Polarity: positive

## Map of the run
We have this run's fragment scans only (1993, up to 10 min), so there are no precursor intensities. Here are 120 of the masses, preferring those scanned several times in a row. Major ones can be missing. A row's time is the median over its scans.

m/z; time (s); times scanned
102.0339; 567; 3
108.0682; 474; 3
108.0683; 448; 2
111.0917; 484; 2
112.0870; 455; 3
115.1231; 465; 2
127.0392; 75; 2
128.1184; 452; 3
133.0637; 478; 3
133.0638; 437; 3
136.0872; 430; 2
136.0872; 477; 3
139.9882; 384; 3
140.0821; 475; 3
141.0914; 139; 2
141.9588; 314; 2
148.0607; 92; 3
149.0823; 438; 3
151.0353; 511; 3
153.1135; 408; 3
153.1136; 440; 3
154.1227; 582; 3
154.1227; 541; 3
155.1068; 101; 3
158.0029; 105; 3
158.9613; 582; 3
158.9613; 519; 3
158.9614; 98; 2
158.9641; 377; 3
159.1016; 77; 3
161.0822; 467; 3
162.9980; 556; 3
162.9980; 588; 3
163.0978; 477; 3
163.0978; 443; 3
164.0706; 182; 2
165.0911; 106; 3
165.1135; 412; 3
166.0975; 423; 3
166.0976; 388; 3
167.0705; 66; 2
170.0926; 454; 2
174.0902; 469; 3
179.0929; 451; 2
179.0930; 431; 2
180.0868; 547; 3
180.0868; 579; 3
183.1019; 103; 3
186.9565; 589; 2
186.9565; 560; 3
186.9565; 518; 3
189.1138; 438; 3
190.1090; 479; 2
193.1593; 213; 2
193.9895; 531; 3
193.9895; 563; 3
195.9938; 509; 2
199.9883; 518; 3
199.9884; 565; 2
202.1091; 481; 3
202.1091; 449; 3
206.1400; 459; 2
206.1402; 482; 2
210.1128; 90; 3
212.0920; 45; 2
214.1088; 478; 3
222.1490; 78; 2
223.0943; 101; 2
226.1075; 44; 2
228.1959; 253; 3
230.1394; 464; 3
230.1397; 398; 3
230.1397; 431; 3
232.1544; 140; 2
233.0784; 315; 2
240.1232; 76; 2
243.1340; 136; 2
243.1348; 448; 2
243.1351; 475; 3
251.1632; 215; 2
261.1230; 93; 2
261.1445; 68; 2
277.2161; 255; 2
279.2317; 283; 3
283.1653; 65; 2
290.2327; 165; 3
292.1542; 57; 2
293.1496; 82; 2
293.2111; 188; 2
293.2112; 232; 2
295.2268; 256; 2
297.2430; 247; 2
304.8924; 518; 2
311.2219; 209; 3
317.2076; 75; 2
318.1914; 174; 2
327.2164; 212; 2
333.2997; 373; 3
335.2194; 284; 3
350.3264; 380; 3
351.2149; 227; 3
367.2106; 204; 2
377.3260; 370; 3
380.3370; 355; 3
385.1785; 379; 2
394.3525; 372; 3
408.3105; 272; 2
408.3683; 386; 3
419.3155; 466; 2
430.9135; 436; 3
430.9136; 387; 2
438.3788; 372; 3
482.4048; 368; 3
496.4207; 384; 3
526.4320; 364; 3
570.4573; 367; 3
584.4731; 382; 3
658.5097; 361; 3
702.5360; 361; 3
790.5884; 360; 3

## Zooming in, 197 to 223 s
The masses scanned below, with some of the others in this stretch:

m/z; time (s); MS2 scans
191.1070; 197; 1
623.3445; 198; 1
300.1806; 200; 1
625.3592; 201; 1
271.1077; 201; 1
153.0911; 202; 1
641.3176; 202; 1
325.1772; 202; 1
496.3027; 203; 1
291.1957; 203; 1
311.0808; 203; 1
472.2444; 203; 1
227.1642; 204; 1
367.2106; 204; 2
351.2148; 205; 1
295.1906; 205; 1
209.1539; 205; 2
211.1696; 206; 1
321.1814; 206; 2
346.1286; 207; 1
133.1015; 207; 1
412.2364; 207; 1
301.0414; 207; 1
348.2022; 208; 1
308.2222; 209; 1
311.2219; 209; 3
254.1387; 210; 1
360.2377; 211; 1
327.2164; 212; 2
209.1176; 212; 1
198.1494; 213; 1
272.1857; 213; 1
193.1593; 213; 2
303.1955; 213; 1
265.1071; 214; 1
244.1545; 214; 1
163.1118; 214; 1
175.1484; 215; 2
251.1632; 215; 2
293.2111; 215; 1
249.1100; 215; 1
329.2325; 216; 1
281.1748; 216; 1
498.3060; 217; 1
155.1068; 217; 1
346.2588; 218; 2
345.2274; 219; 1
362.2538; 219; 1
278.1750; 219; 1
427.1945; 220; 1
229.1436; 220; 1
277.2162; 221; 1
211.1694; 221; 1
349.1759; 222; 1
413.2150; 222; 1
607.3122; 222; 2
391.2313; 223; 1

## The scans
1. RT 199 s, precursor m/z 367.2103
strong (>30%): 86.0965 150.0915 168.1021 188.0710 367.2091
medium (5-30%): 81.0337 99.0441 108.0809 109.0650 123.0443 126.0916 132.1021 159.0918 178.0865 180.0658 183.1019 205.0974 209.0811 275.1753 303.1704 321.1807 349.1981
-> By mass alone: 159.0918 C10H11N2+, 150.0915 C9H12NO+, 132.1021 C6H14NO2+, 126.0916 C7H12NO+, 123.0443 C7H7O2+, 109.0650 C7H9O+, 108.0809 C7H10N+, 99.0441 C5H7O2+, 86.0965 C5H12N+, 81.0337 C5H5O+. Tentative formulas, best first: C16H27N6O4+ 0.26. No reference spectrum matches.

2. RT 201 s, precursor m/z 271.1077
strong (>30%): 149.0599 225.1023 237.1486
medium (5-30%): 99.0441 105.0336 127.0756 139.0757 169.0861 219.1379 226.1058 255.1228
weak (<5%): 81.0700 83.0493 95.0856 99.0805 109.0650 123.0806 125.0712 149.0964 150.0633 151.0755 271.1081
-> C15H15N2O3+; most likely C15H14N2O3 as [M+H]+. No structure assigned.
Peak assignments: m/z 81.0700 C6H9+; m/z 95.0856 C7H11+; m/z 99.0441 C5H7O2+; m/z 105.0336 C7H5O+; m/z 109.0650 C7H9O+; m/z 123.0806 C8H11O+; m/z 125.0712 C6H9N2O+; m/z 127.0756 C7H11O2+; m/z 139.0757 C8H11O2+; m/z 149.0599 C9H9O2+; m/z 151.0755 C9H11O2+; m/z 225.1023 C14H13N2O+ (loss of CH2O2); m/z 271.1081 C15H15N2O3+ (precursor)

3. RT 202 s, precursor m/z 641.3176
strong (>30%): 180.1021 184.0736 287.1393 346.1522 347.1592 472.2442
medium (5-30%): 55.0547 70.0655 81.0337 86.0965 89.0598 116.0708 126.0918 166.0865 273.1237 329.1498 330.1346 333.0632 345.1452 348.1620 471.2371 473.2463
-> By mass alone: 126.0918 C7H12NO+, 116.0708 C5H10NO2+, 89.0598 C4H9O2+, 86.0965 C5H12N+, 81.0337 C5H5O+, 70.0655 C4H8N+, 55.0547 C4H7+. Formula: undetermined. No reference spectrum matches.

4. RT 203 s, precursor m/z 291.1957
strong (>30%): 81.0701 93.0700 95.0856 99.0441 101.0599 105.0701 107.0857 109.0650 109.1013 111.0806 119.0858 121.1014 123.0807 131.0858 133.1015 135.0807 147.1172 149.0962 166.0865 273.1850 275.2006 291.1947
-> Composition C18H27O3+; not identified further.
Peak assignments: m/z 81.0701 C6H9+; m/z 93.0700 C7H9+; m/z 95.0856 C7H11+; m/z 99.0441 C5H7O2+; m/z 101.0599 C5H9O2+; m/z 105.0701 C8H9+; m/z 107.0857 C8H11+; m/z 109.0650 C7H9O+; m/z 109.1013 C8H13+; m/z 111.0806 C7H11O+; m/z 119.0858 C9H11+; m/z 121.1014 C9H13+; m/z 123.0807 C8H11O+; m/z 131.0858 C10H11+; m/z 133.1015 C10H13+; m/z 135.0807 C9H11O+; m/z 147.1172 C11H15+; m/z 149.0962 C10H13O+; m/z 273.1850 C18H25O2+ (loss of H2O); m/z 291.1947 C18H27O3+ (precursor)

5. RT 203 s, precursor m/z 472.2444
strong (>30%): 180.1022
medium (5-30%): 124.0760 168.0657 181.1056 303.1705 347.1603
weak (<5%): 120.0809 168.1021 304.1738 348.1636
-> Ion formula probably C25H34N3O6+. This scan alone may not settle the call.
Peak assignments: m/z 124.0760 C7H10NO+; m/z 168.0657 C8H10NO3+; m/z 180.1022 C10H14NO2+; m/z 303.1705 C17H23N2O3+; m/z 347.1603 C18H23N2O5+

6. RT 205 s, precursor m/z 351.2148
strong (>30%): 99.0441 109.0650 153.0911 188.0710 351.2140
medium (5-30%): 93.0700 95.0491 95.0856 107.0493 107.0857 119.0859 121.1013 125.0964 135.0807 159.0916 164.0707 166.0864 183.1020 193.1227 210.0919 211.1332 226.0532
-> By mass alone: 159.0916 C10H11N2+, 135.0807 C9H11O+, 125.0964 C8H13O+, 121.1013 C9H13+, 119.0859 C9H11+, 109.0650 C7H9O+, 107.0857 C8H11+, 107.0493 C7H7O+, 99.0441 C5H7O2+, 95.0856 C7H11+, 95.0491 C6H7O+, 93.0700 C7H9+. Formula: undetermined. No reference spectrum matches.

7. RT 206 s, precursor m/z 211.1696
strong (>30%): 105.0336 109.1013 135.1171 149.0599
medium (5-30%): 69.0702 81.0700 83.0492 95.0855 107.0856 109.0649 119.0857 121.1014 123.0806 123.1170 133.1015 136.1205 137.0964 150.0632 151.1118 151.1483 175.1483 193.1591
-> C13H23O2+; most likely C13H22O2 as [M+H]+. No structure assigned.
Peak assignments: m/z 69.0702 C5H9+; m/z 81.0700 C6H9+; m/z 83.0492 C5H7O+; m/z 95.0855 C7H11+; m/z 107.0856 C8H11+; m/z 109.0649 C7H9O+; m/z 109.1013 C8H13+; m/z 121.1014 C9H13+ (loss of C4H10O2); m/z 123.0806 C8H11O+ (loss of C5H12O); m/z 123.1170 C9H15+ (loss of C4H8O2); m/z 133.1015 C10H13+; m/z 135.1171 C10H15+ (loss of C3H8O2); m/z 137.0964 C9H13O+ (loss of C4H10O); m/z 151.1118 C10H15O+ (loss of C3H8O); m/z 151.1483 C11H19+ (loss of C2H4O2); m/z 175.1483 C13H19+ (loss of 2 H2O); m/z 193.1591 C13H21O+ (loss of H2O)

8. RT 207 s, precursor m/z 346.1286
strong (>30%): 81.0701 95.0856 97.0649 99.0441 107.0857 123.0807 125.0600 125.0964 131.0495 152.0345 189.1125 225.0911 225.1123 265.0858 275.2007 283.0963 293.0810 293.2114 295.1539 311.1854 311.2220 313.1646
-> By mass alone: 125.0964 C8H13O+, 125.0600 C7H9O2+, 123.0807 C8H11O+, 107.0857 C8H11+, 99.0441 C5H7O2+, 97.0649 C6H9O+, 95.0856 C7H11+, 81.0701 C6H9+. Formula: undetermined. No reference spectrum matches.

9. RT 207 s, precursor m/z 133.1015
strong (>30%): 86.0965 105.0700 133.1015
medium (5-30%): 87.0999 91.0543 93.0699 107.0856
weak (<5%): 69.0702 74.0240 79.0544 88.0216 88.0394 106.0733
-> Precursor loses C2H4 to 105.0700. By mass alone: 107.0856 C8H11+, 105.0700 C8H9+, 93.0699 C7H9+, 91.0543 C7H7+. Formula: undetermined. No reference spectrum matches.

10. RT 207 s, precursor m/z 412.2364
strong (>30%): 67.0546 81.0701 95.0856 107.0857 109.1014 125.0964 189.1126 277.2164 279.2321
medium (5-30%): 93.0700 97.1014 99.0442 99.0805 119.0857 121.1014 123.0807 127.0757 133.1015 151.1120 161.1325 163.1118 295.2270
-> C18H38NO7S+; most likely C18H34O7S as [M+NH4]+. No structure assigned.
Peak assignments: m/z 67.0546 C5H7+; m/z 81.0701 C6H9+; m/z 93.0700 C7H9+; m/z 95.0856 C7H11+; m/z 97.1014 C7H13+; m/z 99.0442 C5H7O2+; m/z 99.0805 C6H11O+; m/z 107.0857 C8H11+; m/z 109.1014 C8H13+; m/z 119.0857 C9H11+; m/z 121.1014 C9H13+; m/z 123.0807 C8H11O+; m/z 125.0964 C8H13O+; m/z 127.0757 C7H11O2+; m/z 133.1015 C10H13+; m/z 151.1120 C10H15O+; m/z 161.1325 C12H17+; m/z 163.1118 C11H15O+; m/z 189.1126 C9H17O4+

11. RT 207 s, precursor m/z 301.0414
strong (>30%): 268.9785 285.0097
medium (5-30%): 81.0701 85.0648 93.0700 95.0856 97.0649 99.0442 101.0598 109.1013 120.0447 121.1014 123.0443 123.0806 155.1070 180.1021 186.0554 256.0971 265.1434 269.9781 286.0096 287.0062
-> Reads as siloxane background ion.

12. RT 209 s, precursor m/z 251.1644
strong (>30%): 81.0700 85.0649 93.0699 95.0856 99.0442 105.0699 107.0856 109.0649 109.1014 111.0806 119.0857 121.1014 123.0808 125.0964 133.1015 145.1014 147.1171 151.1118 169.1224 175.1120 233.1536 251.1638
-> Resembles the [M+H]+ spectrum of 1-methyl-4-(6-methylhept-5-en-2-yl)-2,3-dioxabicyclo[2.2.2]oct-5-ene (CC(C)=CCCC(C)C12C=CC(C)(CC1)OO2, m/z 237.1849); the precursor differs by +O -H2. Ion C15H23O3+, neutral C15H22O3. The formula is firmer than the structure.
Peak assignments: m/z 81.0700 C6H9+; m/z 85.0649 C5H9O+; m/z 93.0699 C7H9+; m/z 95.0856 C7H11+; m/z 99.0442 C5H7O2+; m/z 105.0699 C8H9+; m/z 107.0856 C8H11+; m/z 109.0649 C7H9O+; m/z 109.1014 C8H13+; m/z 111.0806 C7H11O+; m/z 119.0857 C9H11+; m/z 121.1014 C9H13+; m/z 123.0808 C8H11O+; m/z 125.0964 C8H13O+; m/z 133.1015 C10H13+; m/z 145.1014 C11H13+; m/z 147.1171 C11H15+; m/z 151.1118 C10H15O+; m/z 175.1120 C12H15O+ (loss of C3H8O2); m/z 233.1536 C15H21O2+ (loss of H2O); m/z 251.1638 C15H23O3+ (precursor)

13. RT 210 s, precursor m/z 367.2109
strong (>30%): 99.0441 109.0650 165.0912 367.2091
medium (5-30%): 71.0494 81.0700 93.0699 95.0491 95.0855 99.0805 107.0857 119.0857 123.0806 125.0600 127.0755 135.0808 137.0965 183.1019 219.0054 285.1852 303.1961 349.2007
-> Precursor loses H2O to 349.2007, CH2O2 + H2O to 303.1961. Tentative formulas, best first: C20H31O6+ 0.89. Assuming C20H31O6+: peaks explained: 349.2007 C20H29O5+, 303.1961 C19H27O3+, 285.1852 C19H25O2+, 183.1019 C10H15O3+, 165.0912 C10H13O2+, 137.0965 C9H13O+, 135.0808 C9H11O+, 127.0755 C7H11O2+, 125.0600 C7H9O2+, 123.0806 C8H11O+, 119.0857 C9H11+, 109.0650 C7H9O+, 107.0857 C8H11+, 99.0805 C6H11O+, 99.0441 C5H7O2+, 95.0855 C7H11+, 95.0491 C6H7O+, 93.0699 C7H9+, 81.0700 C6H9+, 71.0494 C4H7O+. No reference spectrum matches.

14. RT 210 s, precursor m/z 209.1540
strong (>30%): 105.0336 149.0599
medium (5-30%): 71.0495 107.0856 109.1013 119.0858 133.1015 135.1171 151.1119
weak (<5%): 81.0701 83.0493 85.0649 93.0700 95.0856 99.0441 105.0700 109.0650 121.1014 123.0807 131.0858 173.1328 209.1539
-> C13H21O2+; most likely C13H20O2 as [M+H]+. No structure assigned. Much of the strong signal is not assigned to this ion.

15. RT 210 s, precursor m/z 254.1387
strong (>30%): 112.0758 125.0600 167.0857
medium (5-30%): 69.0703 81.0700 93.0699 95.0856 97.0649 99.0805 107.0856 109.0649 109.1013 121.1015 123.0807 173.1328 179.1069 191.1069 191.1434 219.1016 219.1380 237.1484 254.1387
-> Composition C13H20NO4+; not identified further. Likely class: Phenylpropanoic acids. This scan alone may not settle the call.
Peak assignments: m/z 69.0703 C5H9+; m/z 81.0700 C6H9+; m/z 93.0699 C7H9+; m/z 95.0856 C7H11+; m/z 97.0649 C6H9O+; m/z 99.0805 C6H11O+; m/z 107.0856 C8H11+; m/z 109.0649 C7H9O+; m/z 109.1013 C8H13+; m/z 121.1015 C9H13+; m/z 123.0807 C8H11O+; m/z 125.0600 C7H9O2+; m/z 179.1069 C11H15O2+ (loss of C2H5NO2); m/z 191.1069 C12H15O2+ (loss of CH5NO2); m/z 219.1016 C13H15O3+ (loss of H2O + NH3); m/z 254.1387 C13H20NO4+ (precursor)

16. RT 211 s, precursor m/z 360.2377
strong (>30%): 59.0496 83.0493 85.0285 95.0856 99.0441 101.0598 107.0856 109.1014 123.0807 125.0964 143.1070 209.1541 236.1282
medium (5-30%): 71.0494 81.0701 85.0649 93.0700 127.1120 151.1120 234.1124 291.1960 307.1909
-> C18H34NO6+; most likely C18H30O6 as [M+NH4]+. No structure assigned.
Peak assignments: m/z 59.0496 C3H7O+; m/z 71.0494 C4H7O+; m/z 81.0701 C6H9+; m/z 83.0493 C5H7O+; m/z 85.0285 C4H5O2+; m/z 85.0649 C5H9O+; m/z 93.0700 C7H9+; m/z 95.0856 C7H11+; m/z 99.0441 C5H7O2+; m/z 101.0598 C5H9O2+; m/z 107.0856 C8H11+; m/z 109.1014 C8H13+; m/z 123.0807 C8H11O+; m/z 125.0964 C8H13O+; m/z 127.1120 C8H15O+; m/z 143.1070 C8H15O2+; m/z 151.1120 C10H15O+; m/z 209.1541 C13H21O2+; m/z 307.1909 C18H27O4+ (loss of 2 H2O + NH3)

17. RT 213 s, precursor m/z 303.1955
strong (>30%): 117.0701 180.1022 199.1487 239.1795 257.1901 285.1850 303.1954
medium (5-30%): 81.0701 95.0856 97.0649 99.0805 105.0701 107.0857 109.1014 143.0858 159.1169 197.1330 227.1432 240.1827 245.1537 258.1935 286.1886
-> Composition C19H27O3+; not identified further.
Peak assignments: m/z 81.0701 C6H9+; m/z 95.0856 C7H11+; m/z 97.0649 C6H9O+; m/z 99.0805 C6H11O+; m/z 105.0701 C8H9+; m/z 107.0857 C8H11+; m/z 109.1014 C8H13+; m/z 117.0701 C9H9+; m/z 143.0858 C11H11+; m/z 159.1169 C12H15+; m/z 197.1330 C15H17+; m/z 199.1487 C15H19+; m/z 227.1432 C16H19O+ (loss of C3H8O2); m/z 239.1795 C18H23+ (loss of CH2O2 + H2O); m/z 245.1537 C16H21O2+ (loss of C3H6O); m/z 257.1901 C18H25O+ (loss of CH2O2); m/z 285.1850 C19H25O2+ (loss of H2O); m/z 303.1954 C19H27O3+ (precursor)

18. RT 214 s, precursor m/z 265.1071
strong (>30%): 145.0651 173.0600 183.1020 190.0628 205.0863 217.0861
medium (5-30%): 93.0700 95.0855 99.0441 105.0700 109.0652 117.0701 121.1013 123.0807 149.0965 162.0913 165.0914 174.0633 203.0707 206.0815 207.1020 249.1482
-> C14H17O5+; most likely C14H16O5 as [M+H]+. No structure assigned.
Peak assignments: m/z 93.0700 C7H9+; m/z 95.0855 C7H11+; m/z 99.0441 C5H7O2+; m/z 105.0700 C8H9+; m/z 109.0652 C7H9O+; m/z 117.0701 C9H9+; m/z 121.1013 C9H13+; m/z 123.0807 C8H11O+; m/z 145.0651 C10H9O+; m/z 149.0965 C10H13O+; m/z 165.0914 C10H13O2+; m/z 173.0600 C11H9O2+ (loss of C3H8O3); m/z 183.1020 C10H15O3+ (loss of C4H2O2); m/z 190.0628 C11H10O3+•; m/z 203.0707 C12H11O3+ (loss of C2H6O2); m/z 205.0863 C12H13O3+ (loss of C2H4O2); m/z 207.1020 C12H15O3+ (loss of C2H2O2); m/z 217.0861 C13H13O3+ (loss of CH4O2)

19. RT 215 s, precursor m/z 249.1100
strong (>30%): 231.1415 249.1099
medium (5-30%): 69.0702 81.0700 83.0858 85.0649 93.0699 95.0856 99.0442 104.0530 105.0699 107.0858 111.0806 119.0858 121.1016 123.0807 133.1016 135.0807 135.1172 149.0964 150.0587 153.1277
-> C12H18NaO4+; most likely C12H18O4 as [M+Na]+. No structure assigned.
Peak assignments: m/z 69.0702 C5H9+; m/z 81.0700 C6H9+; m/z 83.0858 C6H11+; m/z 85.0649 C5H9O+; m/z 93.0699 C7H9+; m/z 95.0856 C7H11+; m/z 99.0442 C5H7O2+; m/z 105.0699 C8H9+; m/z 107.0858 C8H11+; m/z 111.0806 C7H11O+; m/z 119.0858 C9H11+; m/z 121.1016 C9H13+; m/z 123.0807 C8H11O+; m/z 133.1016 C10H13+; m/z 135.0807 C9H11O+; m/z 135.1172 C10H15+; m/z 149.0964 C10H13O+; m/z 153.1277 C10H17O+ (loss of C2HNaO3); m/z 249.1099 C12H18NaO4+ (precursor)

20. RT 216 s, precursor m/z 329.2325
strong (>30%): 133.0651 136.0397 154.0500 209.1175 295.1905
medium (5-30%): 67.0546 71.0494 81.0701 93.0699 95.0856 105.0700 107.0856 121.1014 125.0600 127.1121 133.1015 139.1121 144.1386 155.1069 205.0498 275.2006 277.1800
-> C18H33O5+; most likely C18H32O5 as [M+H]+. No structure assigned. Much of the strong signal is not assigned to this ion.

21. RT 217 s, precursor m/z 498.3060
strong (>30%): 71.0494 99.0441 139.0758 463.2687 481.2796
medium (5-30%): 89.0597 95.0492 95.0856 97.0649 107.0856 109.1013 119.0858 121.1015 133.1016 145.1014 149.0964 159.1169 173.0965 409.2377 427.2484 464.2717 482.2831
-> C26H44NO8+; most likely C26H40O8 as [M+NH4]+. No structure assigned.
Peak assignments: m/z 71.0494 C4H7O+; m/z 89.0597 C4H9O2+; m/z 95.0492 C6H7O+; m/z 95.0856 C7H11+; m/z 97.0649 C6H9O+; m/z 99.0441 C5H7O2+; m/z 107.0856 C8H11+; m/z 109.1013 C8H13+; m/z 119.0858 C9H11+; m/z 121.1015 C9H13+; m/z 133.1016 C10H13+; m/z 139.0758 C8H11O2+; m/z 145.1014 C11H13+; m/z 149.0964 C10H13O+; m/z 159.1169 C12H15+; m/z 173.0965 C12H13O+; m/z 409.2377 C26H33O4+; m/z 427.2484 C26H35O5+; m/z 463.2687 C26H39O7+ (loss of H2O + NH3); m/z 481.2796 C26H41O8+ (loss of NH3)

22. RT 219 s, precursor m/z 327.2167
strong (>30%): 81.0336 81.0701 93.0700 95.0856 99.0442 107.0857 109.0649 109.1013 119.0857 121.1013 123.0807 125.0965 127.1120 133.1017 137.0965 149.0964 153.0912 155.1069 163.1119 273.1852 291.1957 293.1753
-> Composition C18H31O5+; not identified further.
Peak assignments: m/z 81.0336 C5H5O+; m/z 81.0701 C6H9+; m/z 93.0700 C7H9+; m/z 95.0856 C7H11+; m/z 99.0442 C5H7O2+; m/z 107.0857 C8H11+; m/z 109.0649 C7H9O+; m/z 109.1013 C8H13+; m/z 119.0857 C9H11+; m/z 121.1013 C9H13+; m/z 123.0807 C8H11O+; m/z 125.0965 C8H13O+; m/z 127.1120 C8H15O+; m/z 133.1017 C10H13+; m/z 137.0965 C9H13O+; m/z 149.0964 C10H13O+; m/z 153.0912 C9H13O2+; m/z 155.1069 C9H15O2+; m/z 163.1119 C11H15O+; m/z 273.1852 C18H25O2+ (loss of 3 H2O); m/z 291.1957 C18H27O3+ (loss of 2 H2O); m/z 293.1753 C17H25O4+

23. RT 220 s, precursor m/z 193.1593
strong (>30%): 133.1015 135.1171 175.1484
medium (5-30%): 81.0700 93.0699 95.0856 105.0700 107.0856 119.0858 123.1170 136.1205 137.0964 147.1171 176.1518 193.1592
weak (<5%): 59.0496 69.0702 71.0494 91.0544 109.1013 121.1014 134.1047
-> C13H21O+; most likely C13H20O as [M+H]+. No structure assigned.
Candidates for C13H20O [M+H]+, with the chance of each: Ionone, CC(=O)C=CC1C(C)=CCCC1(C)C: 5%; 1-(3-methyl-6-prop-1-en-2-ylcyclohex-2-en-1-yl)propan-2-one, C=C(C)C1CCC(C)=CC1CC(C)=O: 5%; pseudoionone, CC(=O)C=CC=C(C)CCC=C(C)C: 4%; other: 86%
Peak assignments: m/z 81.0700 C6H9+; m/z 93.0699 C7H9+; m/z 95.0856 C7H11+ (loss of C6H10O); m/z 105.0700 C8H9+ (loss of C5H12O); m/z 107.0856 C8H11+ (loss of C5H10O); m/z 119.0858 C9H11+ (loss of C4H10O); m/z 121.1014 C9H13+ (loss of C4H8O); m/z 123.1170 C9H15+ (loss of C4H6O); m/z 133.1015 C10H13+ (loss of C3H8O); m/z 135.1171 C10H15+ (loss of C3H6O); m/z 137.0964 C9H13O+ (loss of C4H8); m/z 147.1171 C11H15+ (loss of C2H6O); m/z 175.1484 C13H19+ (loss of H2O); m/z 193.1592 C13H21O+ (precursor)

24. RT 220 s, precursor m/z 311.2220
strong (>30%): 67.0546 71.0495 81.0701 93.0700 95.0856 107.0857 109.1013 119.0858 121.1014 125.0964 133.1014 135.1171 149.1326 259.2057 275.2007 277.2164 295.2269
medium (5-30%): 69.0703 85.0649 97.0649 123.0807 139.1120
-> Composition C18H31O4+; not identified further.
Peak assignments: m/z 67.0546 C5H7+; m/z 69.0703 C5H9+; m/z 71.0495 C4H7O+; m/z 81.0701 C6H9+; m/z 85.0649 C5H9O+; m/z 93.0700 C7H9+; m/z 95.0856 C7H11+; m/z 97.0649 C6H9O+; m/z 107.0857 C8H11+; m/z 109.1013 C8H13+; m/z 119.0858 C9H11+; m/z 121.1014 C9H13+; m/z 123.0807 C8H11O+; m/z 125.0964 C8H13O+; m/z 133.1014 C10H13+; m/z 135.1171 C10H15+; m/z 139.1120 C9H15O+; m/z 149.1326 C11H17+; m/z 275.2007 C18H27O2+ (loss of 2 H2O)

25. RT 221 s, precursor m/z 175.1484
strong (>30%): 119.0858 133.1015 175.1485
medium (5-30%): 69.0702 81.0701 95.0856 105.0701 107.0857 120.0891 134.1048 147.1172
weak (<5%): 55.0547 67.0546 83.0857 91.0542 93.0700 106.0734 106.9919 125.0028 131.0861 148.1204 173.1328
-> Comes out with scan 23, and the two masses fit one molecule, C13H20O, as [M+H]+ there and [M+H-H2O]+ here. So this ion is probably C13H19+.
Candidates for C13H20O [M+H-H2O]+, with the chance of each: 2,5,5-trimethyl-1,3,6,7-tetrahydronaphthalen-2-ol, CC1(O)CC=C2C(=CCCC2(C)C)C1: 12%; CC1=CC2=CC(O)CC(C)(C)C2CC1 (in silico): 3%; other: 85%
Peak assignments: m/z 55.0547 C4H7+; m/z 69.0702 C5H9+; m/z 81.0701 C6H9+ (loss of C7H10); m/z 91.0542 C7H7+ (loss of C6H12); m/z 93.0700 C7H9+ (loss of C6H10); m/z 95.0856 C7H11+ (loss of C6H8); m/z 105.0701 C8H9+ (loss of C5H10); m/z 107.0857 C8H11+ (loss of C5H8); m/z 119.0858 C9H11+ (loss of C4H8); m/z 133.1015 C10H13+ (loss of C3H6); m/z 147.1172 C11H15+ (loss of C2H4); m/z 175.1485 C13H19+ (precursor)

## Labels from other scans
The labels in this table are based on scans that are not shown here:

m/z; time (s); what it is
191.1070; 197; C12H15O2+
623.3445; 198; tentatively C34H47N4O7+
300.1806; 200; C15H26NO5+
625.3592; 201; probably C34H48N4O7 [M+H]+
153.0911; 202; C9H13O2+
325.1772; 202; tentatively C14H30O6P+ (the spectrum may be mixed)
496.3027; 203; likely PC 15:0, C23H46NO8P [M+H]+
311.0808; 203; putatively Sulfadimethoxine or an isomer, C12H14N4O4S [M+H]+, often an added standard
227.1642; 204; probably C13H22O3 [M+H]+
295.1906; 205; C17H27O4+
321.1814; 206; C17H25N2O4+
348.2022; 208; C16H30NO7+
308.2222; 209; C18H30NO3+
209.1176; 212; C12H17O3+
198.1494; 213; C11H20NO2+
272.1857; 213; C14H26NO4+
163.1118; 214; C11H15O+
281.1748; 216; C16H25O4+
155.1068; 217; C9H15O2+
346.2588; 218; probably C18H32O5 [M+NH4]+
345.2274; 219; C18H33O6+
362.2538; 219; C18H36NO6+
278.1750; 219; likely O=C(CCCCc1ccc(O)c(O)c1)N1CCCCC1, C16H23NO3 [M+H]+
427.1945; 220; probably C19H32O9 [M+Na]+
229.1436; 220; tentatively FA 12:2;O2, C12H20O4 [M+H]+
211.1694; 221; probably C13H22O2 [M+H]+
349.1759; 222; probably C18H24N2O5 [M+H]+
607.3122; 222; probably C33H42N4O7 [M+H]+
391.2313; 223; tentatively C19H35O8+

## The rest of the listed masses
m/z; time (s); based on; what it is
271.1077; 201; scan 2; probably C15H14N2O3 [M+H]+
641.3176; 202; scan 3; unlabelled
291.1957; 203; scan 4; C18H27O3+
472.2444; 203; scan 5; tentatively C25H34N3O6+
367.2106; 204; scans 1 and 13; unlabelled
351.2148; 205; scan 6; unlabelled
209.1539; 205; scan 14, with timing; probably [M+H-H2O]+ of the molecule that gives 227.1642 (C13H22O3)
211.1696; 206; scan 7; probably C13H22O2 [M+H]+
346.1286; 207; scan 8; unlabelled
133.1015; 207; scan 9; unlabelled
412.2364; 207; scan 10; probably C18H34O7S [M+NH4]+
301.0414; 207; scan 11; probably a siloxane background ion
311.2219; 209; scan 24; C18H31O4+
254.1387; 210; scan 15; probably C13H20NO4+
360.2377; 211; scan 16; probably C18H30O6 [M+NH4]+
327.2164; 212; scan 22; C18H31O5+
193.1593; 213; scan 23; probably C13H20O [M+H]+
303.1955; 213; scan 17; C19H27O3+
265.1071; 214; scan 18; probably C14H16O5 [M+H]+
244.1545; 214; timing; probably [M+NH4]+ of the molecule that gives 249.1100 (C12H18O4)
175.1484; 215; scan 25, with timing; probably [M+H-H2O]+ of the molecule that gives 193.1593 (C13H20O)
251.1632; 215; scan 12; probably C15H22O3 [M+H]+
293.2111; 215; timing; probably [M+H-2H2O]+ of the molecule that gives 329.2325 (C18H32O5)
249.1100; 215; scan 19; probably C12H18O4 [M+Na]+
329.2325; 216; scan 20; probably C18H32O5 [M+H]+ (the spectrum may be mixed)
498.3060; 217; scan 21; probably C26H40O8 [M+NH4]+
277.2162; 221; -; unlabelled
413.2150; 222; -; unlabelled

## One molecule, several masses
- At 204 s, 2 masses probably come from one molecule, C13H22O3: 227.1642 [M+H]+ and 209.1539 [M+H-H2O]+.
- At 213 s, 2 masses probably come from one molecule, C13H20O: 193.1593 [M+H]+ and 175.1484 [M+H-H2O]+.
- At 215 s, 2 masses probably come from one molecule, C12H18O4: 249.1100 [M+Na]+ and 244.1545 [M+NH4]+.
- At 216 s, 2 masses probably come from one molecule, C18H32O5: 329.2325 [M+H]+ and 293.2111 [M+H-2H2O]+.